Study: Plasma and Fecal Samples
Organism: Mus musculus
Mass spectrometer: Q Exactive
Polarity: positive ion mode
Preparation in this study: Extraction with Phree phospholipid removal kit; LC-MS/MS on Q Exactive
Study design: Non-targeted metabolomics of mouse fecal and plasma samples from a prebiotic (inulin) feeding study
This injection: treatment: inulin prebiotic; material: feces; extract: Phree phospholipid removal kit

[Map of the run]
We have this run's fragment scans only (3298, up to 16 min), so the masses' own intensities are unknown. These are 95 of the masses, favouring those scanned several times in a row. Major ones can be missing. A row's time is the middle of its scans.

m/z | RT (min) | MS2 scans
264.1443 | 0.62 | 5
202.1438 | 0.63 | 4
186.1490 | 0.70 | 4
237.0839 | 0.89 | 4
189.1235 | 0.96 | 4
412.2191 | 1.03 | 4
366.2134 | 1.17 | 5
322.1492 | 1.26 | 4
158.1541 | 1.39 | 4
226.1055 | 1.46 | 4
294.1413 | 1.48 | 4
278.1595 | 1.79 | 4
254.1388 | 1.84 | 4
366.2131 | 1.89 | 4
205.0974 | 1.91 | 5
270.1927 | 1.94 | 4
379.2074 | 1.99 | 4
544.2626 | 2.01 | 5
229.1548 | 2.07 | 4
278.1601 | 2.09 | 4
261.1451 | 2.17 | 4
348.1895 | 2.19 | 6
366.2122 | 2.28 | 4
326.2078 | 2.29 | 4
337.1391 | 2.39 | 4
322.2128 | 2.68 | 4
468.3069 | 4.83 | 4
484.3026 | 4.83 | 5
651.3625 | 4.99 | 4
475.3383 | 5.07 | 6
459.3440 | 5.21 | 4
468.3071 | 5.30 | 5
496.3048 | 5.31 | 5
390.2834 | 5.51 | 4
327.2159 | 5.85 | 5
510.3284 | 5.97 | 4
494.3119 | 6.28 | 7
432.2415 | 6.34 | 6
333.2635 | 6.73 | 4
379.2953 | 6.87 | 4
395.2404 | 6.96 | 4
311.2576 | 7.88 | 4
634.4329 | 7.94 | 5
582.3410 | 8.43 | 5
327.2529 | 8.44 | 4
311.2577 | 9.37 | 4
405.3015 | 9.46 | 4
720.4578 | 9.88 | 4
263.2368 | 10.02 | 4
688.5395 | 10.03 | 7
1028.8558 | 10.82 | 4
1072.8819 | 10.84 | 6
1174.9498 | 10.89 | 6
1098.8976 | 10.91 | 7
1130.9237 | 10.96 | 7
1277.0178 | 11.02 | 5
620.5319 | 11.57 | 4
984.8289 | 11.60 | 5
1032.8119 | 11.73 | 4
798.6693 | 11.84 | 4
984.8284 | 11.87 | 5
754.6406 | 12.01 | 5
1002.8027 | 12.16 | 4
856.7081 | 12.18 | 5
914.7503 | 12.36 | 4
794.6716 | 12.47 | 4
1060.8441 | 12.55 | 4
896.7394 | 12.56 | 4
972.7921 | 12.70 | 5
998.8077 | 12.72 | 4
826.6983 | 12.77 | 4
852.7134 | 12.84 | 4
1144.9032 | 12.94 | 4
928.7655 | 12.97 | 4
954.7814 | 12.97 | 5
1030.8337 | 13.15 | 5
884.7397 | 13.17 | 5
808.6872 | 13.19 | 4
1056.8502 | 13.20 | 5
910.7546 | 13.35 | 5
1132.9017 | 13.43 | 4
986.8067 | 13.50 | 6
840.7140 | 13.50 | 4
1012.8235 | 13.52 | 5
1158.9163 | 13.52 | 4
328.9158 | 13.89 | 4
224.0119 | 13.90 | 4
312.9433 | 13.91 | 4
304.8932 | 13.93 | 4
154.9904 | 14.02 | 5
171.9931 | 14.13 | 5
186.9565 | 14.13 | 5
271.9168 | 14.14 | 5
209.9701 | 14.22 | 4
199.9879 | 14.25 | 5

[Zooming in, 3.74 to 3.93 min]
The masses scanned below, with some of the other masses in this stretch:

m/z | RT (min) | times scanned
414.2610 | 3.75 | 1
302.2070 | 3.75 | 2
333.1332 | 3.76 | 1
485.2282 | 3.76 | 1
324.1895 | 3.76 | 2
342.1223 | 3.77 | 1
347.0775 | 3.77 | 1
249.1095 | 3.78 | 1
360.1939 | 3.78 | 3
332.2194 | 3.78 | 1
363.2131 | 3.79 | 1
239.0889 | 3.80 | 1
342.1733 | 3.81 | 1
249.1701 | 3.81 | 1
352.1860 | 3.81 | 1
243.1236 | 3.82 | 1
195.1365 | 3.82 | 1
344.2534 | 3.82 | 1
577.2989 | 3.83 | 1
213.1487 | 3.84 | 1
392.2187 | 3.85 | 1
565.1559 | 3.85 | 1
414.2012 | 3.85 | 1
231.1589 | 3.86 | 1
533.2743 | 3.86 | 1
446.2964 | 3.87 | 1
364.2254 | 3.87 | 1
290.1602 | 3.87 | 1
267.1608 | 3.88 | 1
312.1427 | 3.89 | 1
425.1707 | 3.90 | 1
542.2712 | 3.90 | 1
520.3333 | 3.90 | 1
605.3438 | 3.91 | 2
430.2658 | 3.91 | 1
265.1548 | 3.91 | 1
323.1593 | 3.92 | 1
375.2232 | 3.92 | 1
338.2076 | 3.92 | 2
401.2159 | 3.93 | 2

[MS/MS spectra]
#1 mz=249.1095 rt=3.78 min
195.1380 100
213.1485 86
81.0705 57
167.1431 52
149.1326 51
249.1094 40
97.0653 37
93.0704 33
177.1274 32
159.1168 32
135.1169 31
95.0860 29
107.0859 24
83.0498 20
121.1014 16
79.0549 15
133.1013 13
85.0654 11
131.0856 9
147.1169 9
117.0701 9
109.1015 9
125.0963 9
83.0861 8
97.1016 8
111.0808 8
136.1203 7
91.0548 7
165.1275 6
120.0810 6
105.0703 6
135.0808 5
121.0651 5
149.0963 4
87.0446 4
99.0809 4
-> Likely formula C12H18O4 ([M+Na]+, ion C12H18NaO4+).
Assigned peaks:
  m/z 79.0549 C6H7+
  m/z 81.0705 C6H9+
  m/z 83.0498 C5H7O+
  m/z 83.0861 C6H11+
  m/z 85.0654 C5H9O+
  m/z 87.0446 C4H7O2+
  m/z 91.0548 C7H7+
  m/z 93.0704 C7H9+
  m/z 95.0860 C7H11+
  m/z 97.0653 C6H9O+
  m/z 97.1016 C7H13+
  m/z 105.0703 C8H9+
  m/z 107.0859 C8H11+
  m/z 109.1015 C8H13+
  m/z 111.0808 C7H11O+
  m/z 117.0701 C9H9+
  m/z 121.0651 C8H9O+
  m/z 121.1014 C9H13+
  m/z 125.0963 C8H13O+
  m/z 131.0856 C10H11+
  m/z 133.1013 C10H13+
  m/z 135.0808 C9H11O+
  m/z 135.1169 C10H15+
  m/z 147.1169 C11H15+
  m/z 149.0963 C10H13O+
  m/z 165.1275 C11H17O+ (CHNaO3 lost)
  m/z 249.1094 C12H18NaO4+ (precursor)

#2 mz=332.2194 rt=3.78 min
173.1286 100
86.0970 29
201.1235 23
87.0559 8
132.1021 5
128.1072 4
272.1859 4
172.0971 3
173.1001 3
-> Likely formula C15H29N3O5 ([M+H]+, ion C15H30N3O5+).
Chance of each structure for C15H29N3O5 [M+H]+:
  Ser-Ile-Ile, CCC(C)C(NC(=O)C(NC(=O)C(N)CO)C(C)CC)C(=O)O: 16%
  Ser-Ile-Leu, CCC(C)C(NC(=O)C(N)CO)C(=O)NC(CC(C)C)C(=O)O: 10%
  Ser-Leu-Leu, CC(C)CC(NC(=O)C(CC(C)C)NC(=O)C(N)CO)C(=O)O: 4%
  Ser-Leu-Ile, CCC(C)C(NC(=O)C(CC(C)C)NC(=O)C(N)CO)C(=O)O: 4%
  other: 66%
Assigned peaks:
  m/z 86.0970 C5H12N+
  m/z 87.0559 C3H7N2O+
  m/z 132.1021 C6H14NO2+
  m/z 173.1286 C8H17N2O2+
  m/z 201.1235 C9H17N2O3+

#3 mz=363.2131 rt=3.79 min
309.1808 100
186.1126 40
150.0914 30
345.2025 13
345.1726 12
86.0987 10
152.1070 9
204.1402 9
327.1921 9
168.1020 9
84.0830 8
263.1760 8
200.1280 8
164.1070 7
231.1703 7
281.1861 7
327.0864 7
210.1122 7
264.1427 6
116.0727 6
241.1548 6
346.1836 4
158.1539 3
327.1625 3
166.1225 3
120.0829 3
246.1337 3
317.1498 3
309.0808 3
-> Likely formula C16H30N2O7 ([M+H]+, ion C16H31N2O7+).
Assigned peaks:
  m/z 150.0914 C9H12NO+
  m/z 152.1070 C9H14NO+
  m/z 164.1070 C10H14NO+
  m/z 168.1020 C9H14NO2+
  m/z 186.1126 C9H16NO3+
  m/z 200.1280 C10H18NO3+
  m/z 231.1703 C11H23N2O3+
  m/z 241.1548 C12H21N2O3+
  m/z 263.1760 C15H23N2O2+
  m/z 281.1861 C15H25N2O3+
  m/z 309.1808 C16H25N2O4+ (3 H2O lost)
  m/z 327.1921 C16H27N2O5+ (2 H2O lost)
  m/z 345.2025 C16H29N2O6+ (H2O lost)

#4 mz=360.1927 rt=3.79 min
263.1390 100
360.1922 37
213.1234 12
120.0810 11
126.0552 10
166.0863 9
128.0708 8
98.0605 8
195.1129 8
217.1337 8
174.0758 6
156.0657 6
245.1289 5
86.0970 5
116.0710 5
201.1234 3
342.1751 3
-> Likely Pro-Pro-Phe, O=C(O)C(Cc1ccccc1)NC(=O)C1CCCN1C(=O)C1CCCN1 or a close isomer (C19H25N3O4, [M+H]+).
Assigned peaks:
  m/z 86.0970 C5H12N+
  m/z 98.0605 C5H8NO+
  m/z 116.0710 C5H10NO2+
  m/z 120.0810 C8H10N+
  m/z 126.0552 C6H8NO2+
  m/z 128.0708 C6H10NO2+
  m/z 156.0657 C7H10NO3+
  m/z 166.0863 C9H12NO2+
  m/z 174.0758 C7H12NO4+
  m/z 195.1129 C10H15N2O2+
  m/z 213.1234 C10H17N2O3+
  m/z 217.1337 C13H17N2O+
  m/z 245.1289 C14H17N2O2+
  m/z 263.1390 C14H19N2O3+ (C5H7NO lost)
  m/z 360.1922 C19H26N3O4+ (precursor)

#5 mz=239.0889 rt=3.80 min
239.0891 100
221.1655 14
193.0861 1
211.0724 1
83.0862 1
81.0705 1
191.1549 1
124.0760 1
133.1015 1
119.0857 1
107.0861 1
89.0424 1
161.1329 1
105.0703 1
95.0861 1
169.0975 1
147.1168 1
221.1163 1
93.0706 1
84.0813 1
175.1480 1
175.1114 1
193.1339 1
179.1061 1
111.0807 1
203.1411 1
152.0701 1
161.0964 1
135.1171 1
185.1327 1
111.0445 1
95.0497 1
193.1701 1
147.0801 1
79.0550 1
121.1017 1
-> The ion is C10H16NaO5+. This ion alone may not settle the call.

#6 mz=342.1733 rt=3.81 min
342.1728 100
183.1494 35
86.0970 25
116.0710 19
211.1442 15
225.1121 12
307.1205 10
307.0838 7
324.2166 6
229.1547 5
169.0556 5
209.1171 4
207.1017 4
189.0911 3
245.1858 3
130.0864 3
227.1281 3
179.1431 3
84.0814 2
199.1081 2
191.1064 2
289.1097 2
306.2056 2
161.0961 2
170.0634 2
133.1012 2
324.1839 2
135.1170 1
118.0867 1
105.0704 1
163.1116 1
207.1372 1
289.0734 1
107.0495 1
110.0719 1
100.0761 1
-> Low-mass fragments fit 130.0864 C6H12NO2+, 116.0710 C5H10NO2+, 86.0970 C5H12N+, 84.0814 C5H10N+.

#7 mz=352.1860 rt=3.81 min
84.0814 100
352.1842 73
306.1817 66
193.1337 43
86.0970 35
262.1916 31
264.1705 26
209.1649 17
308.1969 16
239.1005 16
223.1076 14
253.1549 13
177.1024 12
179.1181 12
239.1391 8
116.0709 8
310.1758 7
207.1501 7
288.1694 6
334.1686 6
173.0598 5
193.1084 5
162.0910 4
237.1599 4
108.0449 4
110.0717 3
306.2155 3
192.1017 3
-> Losses from the precursor: CO2 to 308.1969, CH2O2 to 306.1817. Candidate ion formulas, none certain: C17H26N3O5+, score 0.70. If right, neutral C17H25N3O5, [M+H]+. If C17H26N3O5+: peaks explained: 310.1758 C15H24N3O4+, 308.1969 C16H26N3O3+, 306.1817 C16H24N3O3+, 264.1705 C14H22N3O2+, 262.1916 C15H24N3O+, 253.1549 C13H21N2O3+, 239.1391 C12H19N2O3+, 237.1599 C13H21N2O2+, 223.1076 C11H15N2O3+, 209.1649 C12H21N2O+, 207.1501 C12H19N2O+, 193.1337 C11H17N2O+, 179.1181 C10H15N2O+, 177.1024 C10H13N2O+, 173.0598 C11H9O2+, 162.0910 C10H12NO+, 116.0709 C5H10NO2+, 108.0449 C6H6NO+, 86.0970 C5H12N+, 84.0814 C5H10N+.

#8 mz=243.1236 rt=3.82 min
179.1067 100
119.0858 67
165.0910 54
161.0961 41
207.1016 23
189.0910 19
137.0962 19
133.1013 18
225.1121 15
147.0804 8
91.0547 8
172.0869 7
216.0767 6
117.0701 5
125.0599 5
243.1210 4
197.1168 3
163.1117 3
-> Likely formula C12H18O5 ([M+H]+, ion C12H19O5+).
Assigned peaks:
  m/z 91.0547 C7H7+
  m/z 117.0701 C9H9+
  m/z 119.0858 C9H11+
  m/z 125.0599 C7H9O2+
  m/z 133.1013 C10H13+
  m/z 137.0962 C9H13O+
  m/z 147.0804 C10H11O+
  m/z 161.0961 C11H13O+
  m/z 165.0910 C10H13O2+ (C2H6O3 lost)
  m/z 179.1067 C11H15O2+ (CH2O2 + H2O lost)
  m/z 189.0910 C12H13O2+ (3 H2O lost)
  m/z 207.1016 C12H15O3+ (2 H2O lost)
  m/z 225.1121 C12H17O4+ (H2O lost)
  m/z 243.1210 C12H19O5+ (precursor)

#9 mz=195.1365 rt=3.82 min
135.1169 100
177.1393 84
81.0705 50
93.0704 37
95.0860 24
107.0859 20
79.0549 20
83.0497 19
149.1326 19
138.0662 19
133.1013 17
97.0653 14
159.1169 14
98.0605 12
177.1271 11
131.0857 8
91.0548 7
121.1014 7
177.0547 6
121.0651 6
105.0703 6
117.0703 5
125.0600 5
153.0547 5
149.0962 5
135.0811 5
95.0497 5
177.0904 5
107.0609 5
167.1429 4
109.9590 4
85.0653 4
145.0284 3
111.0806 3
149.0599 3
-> Losses from the precursor: H2O to 177.1271. Low-mass fragments fit 149.1326 C11H17+, 149.0962 C10H13O+, 138.0662 C6H8N3O+, 135.1169 C10H15+, 133.1013 C10H13+, 125.0600 C7H9O2+, 121.1014 C9H13+, 121.0651 C8H9O+, 107.0859 C8H11+, 105.0703 C8H9+, 97.0653 C6H9O+, 95.0860 C7H11+, 93.0704 C7H9+, 91.0548 C7H7+.

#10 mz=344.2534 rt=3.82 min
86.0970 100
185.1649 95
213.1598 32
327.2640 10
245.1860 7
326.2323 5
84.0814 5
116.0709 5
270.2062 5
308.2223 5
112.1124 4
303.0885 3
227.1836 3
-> Tentatively Val-Leu-Ile, CCC(C)C(NC(=O)C(CC(C)C)NC(=O)C(N)C(C)C)C(=O)O or a related isomer (C17H33N3O4, [M+H]+).
Assigned peaks:
  m/z 84.0814 C5H10N+
  m/z 86.0970 C5H12N+
  m/z 112.1124 C7H14N+
  m/z 116.0709 C5H10NO2+
  m/z 185.1649 C10H21N2O+
  m/z 213.1598 C11H21N2O2+
  m/z 245.1860 C12H25N2O3+ (C5H9NO lost)
  m/z 270.2062 C15H28NO3+ (C2H6N2O lost)

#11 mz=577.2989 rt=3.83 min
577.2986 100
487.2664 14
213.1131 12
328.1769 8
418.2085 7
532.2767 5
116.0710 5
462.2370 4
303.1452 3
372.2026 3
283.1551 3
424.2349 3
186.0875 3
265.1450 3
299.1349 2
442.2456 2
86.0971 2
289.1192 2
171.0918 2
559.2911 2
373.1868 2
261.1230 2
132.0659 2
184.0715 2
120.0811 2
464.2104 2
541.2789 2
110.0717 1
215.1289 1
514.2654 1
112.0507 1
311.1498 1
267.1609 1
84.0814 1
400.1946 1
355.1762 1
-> Losses from the precursor: 2 H2O to 541.2789, CH3NO to 532.2767. Low-mass fragments fit 171.0918 C11H11N2+, 132.0659 C5H10NO3+, 120.0811 C8H10N+, 116.0710 C5H10NO2+, 112.0507 C4H6N3O+, 86.0971 C5H12N+, 84.0814 C5H10N+.

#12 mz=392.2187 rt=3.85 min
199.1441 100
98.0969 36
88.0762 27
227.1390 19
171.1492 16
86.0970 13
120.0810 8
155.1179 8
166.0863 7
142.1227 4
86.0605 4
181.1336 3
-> Tentative composition C20H30N3O5+.
Assigned peaks:
  m/z 86.0970 C5H12N+
  m/z 88.0762 C4H10NO+
  m/z 98.0969 C6H12N+
  m/z 120.0810 C8H10N+
  m/z 142.1227 C8H16NO+
  m/z 155.1179 C8H15N2O+
  m/z 166.0863 C9H12NO2+
  m/z 171.1492 C9H19N2O+
  m/z 199.1441 C10H19N2O2+
  m/z 227.1390 C11H19N2O3+

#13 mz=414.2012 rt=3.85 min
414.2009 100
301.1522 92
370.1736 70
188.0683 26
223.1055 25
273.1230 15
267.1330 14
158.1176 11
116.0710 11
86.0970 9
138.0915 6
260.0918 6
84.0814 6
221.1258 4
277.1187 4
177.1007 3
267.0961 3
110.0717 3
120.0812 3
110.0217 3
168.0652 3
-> Low-mass fragments fit 158.1176 C8H16NO2+, 138.0915 C8H12NO+, 116.0710 C5H10NO2+, 86.0970 C5H12N+, 84.0814 C5H10N+.

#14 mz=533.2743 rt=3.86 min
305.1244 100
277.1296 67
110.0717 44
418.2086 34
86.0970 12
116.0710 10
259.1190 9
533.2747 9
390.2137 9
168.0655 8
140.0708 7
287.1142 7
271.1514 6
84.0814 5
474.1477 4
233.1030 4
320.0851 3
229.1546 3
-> Low-mass fragments fit 140.0708 C7H10NO2+, 116.0710 C5H10NO2+, 86.0970 C5H12N+.

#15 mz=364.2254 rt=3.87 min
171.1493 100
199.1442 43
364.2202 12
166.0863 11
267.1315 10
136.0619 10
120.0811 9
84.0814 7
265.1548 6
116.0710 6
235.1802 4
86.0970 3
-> Likely Val-Val-Phe, CC(C)C(N)C(=O)NC(C(=O)NC(Cc1ccccc1)C(=O)O)C(C)C or a close isomer (C19H29N3O4, [M+H]+).
Assigned peaks:
  m/z 84.0814 C5H10N+
  m/z 116.0710 C5H10NO2+
  m/z 120.0811 C8H10N+
  m/z 166.0863 C9H12NO2+
  m/z 171.1493 C9H19N2O+
  m/z 199.1442 C10H19N2O2+
  m/z 235.1802 C14H23N2O+
  m/z 265.1548 C14H21N2O3+ (C5H9NO lost)
  m/z 364.2202 C19H30N3O4+ (precursor)

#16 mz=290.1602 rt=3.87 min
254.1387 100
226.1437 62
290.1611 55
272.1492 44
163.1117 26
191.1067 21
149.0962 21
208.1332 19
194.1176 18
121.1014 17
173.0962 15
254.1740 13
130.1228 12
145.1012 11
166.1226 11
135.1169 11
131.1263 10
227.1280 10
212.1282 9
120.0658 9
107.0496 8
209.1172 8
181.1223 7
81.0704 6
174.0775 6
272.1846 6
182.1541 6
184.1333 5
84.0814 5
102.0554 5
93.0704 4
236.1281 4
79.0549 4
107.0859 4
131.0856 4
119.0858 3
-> Tentative composition C13H24NO6+. This spectrum alone may not be enough to confirm it.
Assigned peaks:
  m/z 79.0549 C6H7+
  m/z 81.0704 C6H9+
  m/z 84.0814 C5H10N+
  m/z 93.0704 C7H9+
  m/z 102.0554 C4H8NO2+
  m/z 107.0496 C7H7O+
  m/z 107.0859 C8H11+
  m/z 120.0658 C4H10NO3+
  m/z 121.1014 C9H13+
  m/z 130.1228 C7H16NO+
  m/z 135.1169 C10H15+
  m/z 145.1012 C11H13+
  m/z 149.0962 C10H13O+
  m/z 163.1117 C11H15O+
  m/z 166.1226 C10H16NO+
  m/z 173.0962 C12H13O+
  m/z 181.1223 C11H17O2+
  m/z 182.1541 C11H20NO+
  m/z 184.1333 C10H18NO2+
  m/z 191.1067 C12H15O2+
  m/z 194.1176 C11H16NO2+
  m/z 208.1332 C12H18NO2+
  m/z 209.1172 C12H17O3+
  m/z 212.1282 C11H18NO3+ (C2H6O3 lost)
  m/z 226.1437 C12H20NO3+ (CH2O2 + H2O lost)
  m/z 227.1280 C12H19O4+ (CH5NO2 lost)
  m/z 236.1281 C13H18NO3+ (3 H2O lost)
  m/z 254.1387 C13H20NO4+ (2 H2O lost)
  m/z 272.1492 C13H22NO5+ (H2O lost)
  m/z 290.1611 C13H24NO6+ (precursor)

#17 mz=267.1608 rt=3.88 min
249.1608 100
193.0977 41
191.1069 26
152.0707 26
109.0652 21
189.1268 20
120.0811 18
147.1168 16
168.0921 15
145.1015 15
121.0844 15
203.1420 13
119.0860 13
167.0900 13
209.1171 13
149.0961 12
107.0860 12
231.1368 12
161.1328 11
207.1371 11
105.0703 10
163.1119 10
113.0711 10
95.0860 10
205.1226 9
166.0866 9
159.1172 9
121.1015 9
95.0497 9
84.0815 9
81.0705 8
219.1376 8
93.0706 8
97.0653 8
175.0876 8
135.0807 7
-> Low-mass fragments fit 163.1119 C11H15O+, 161.1328 C12H17+, 159.1172 C12H15+, 149.0961 C10H13O+, 147.1168 C11H15+, 145.1015 C11H13+, 135.0807 C9H11O+, 121.1015 C9H13+, 120.0811 C8H10N+, 119.0860 C9H11+, 109.0652 C7H9O+, 107.0860 C8H11+, 105.0703 C8H9+, 97.0653 C6H9O+, 95.0860 C7H11+, 95.0497 C6H7O+, 93.0706 C7H9+, 84.0815 C5H10N+, 81.0705 C6H9+.

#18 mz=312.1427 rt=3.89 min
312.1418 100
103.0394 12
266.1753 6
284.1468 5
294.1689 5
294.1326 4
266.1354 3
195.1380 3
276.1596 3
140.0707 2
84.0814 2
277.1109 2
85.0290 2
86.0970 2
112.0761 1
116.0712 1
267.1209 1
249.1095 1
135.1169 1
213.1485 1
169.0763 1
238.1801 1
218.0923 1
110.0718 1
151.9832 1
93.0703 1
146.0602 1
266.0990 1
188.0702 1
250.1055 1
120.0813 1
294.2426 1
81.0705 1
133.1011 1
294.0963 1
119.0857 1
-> Losses from the precursor: H2O to 294.1326. Low-mass fragments fit 140.0707 C7H10NO2+, 135.1169 C10H15+, 116.0712 C5H10NO2+, 112.0761 C6H10NO+, 103.0394 C4H7O3+, 93.0703 C7H9+, 86.0970 C5H12N+, 85.0290 C4H5O2+, 84.0814 C5H10N+.

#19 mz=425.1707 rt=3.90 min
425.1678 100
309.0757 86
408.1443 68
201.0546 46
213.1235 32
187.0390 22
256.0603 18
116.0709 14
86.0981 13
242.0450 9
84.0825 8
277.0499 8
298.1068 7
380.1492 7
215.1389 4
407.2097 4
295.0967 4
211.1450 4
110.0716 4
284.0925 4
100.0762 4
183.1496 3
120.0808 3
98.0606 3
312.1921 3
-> Losses from the precursor: NH3 to 408.1443. Candidate ion formulas, none certain: C23H25N2O6+, score 0.81; C15H29N4O8S+, score 0.11. If C23H25N2O6+: fragment formulas: 408.1443 C23H22NO6+, 380.1492 C22H22NO5+, 309.0757 C18H13O5+, 298.1068 C17H16NO4+, 295.0967 C18H15O4+, 284.0925 C16H14NO4+, 277.0499 C17H9O4+, 256.0603 C14H10NO4+, 242.0450 C13H8NO4+, 213.1235 C10H17N2O3+, 211.1450 C11H19N2O2+, 201.0546 C12H9O3+, 187.0390 C11H7O3+, 116.0709 C5H10NO2+, 100.0762 C5H10NO+.

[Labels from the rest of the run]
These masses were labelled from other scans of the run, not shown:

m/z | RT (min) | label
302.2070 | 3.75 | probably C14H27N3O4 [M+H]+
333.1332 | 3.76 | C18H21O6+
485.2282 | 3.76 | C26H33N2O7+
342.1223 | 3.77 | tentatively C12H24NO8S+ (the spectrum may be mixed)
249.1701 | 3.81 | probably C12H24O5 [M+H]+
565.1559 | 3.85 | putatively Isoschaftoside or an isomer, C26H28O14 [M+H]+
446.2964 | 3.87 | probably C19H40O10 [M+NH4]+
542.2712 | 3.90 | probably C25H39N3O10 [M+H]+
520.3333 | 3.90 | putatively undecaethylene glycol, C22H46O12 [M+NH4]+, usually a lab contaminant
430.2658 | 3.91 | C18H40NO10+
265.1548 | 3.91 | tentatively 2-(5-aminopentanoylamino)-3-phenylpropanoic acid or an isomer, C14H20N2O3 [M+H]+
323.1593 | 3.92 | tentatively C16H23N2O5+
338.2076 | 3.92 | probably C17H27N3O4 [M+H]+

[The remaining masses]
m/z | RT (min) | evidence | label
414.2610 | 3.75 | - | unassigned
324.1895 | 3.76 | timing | probably [M+Na]+ of the molecule that gives 302.2070 (C14H27N3O4)
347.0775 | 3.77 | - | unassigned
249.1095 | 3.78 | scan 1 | probably C12H18O4 [M+Na]+
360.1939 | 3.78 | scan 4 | likely Pro-Pro-Phe or an isomer, C19H25N3O4 [M+H]+
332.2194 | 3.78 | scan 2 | probably C15H29N3O5 [M+H]+
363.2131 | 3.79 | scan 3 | probably C16H30N2O7 [M+H]+
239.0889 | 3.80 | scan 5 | probably C10H16NaO5+
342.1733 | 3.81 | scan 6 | unassigned
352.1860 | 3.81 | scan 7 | unassigned
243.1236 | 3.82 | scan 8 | probably C12H18O5 [M+H]+
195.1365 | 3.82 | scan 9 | unassigned
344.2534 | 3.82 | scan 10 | tentatively Val-Leu-Ile or an isomer, C17H33N3O4 [M+H]+
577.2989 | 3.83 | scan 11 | unassigned
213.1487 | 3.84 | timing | probably [M+H-2H2O]+ of the molecule that gives 249.1701 (C12H24O5)
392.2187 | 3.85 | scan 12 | tentatively C20H30N3O5+
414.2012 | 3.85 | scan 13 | unassigned
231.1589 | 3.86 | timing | probably [M+H-H2O]+ of the molecule that gives 249.1701 (C12H24O5)
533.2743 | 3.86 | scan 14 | unassigned
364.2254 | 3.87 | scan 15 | likely Val-Val-Phe or an isomer, C19H29N3O4 [M+H]+
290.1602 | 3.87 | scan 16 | tentatively C13H24NO6+
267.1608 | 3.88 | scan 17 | unassigned
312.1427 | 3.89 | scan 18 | unassigned
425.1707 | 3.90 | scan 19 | unassigned
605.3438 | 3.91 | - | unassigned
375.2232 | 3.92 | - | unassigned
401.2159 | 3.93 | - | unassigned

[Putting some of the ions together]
- At 3.75 min, 2 masses probably come from one molecule, C14H27N3O4: 302.2070 [M+H]+ and 324.1895 [M+Na]+.
- At 3.81 min, 3 masses probably come from one molecule, C12H24O5: 249.1701 [M+H]+, 231.1589 [M+H-H2O]+ and 213.1487 [M+H-2H2O]+.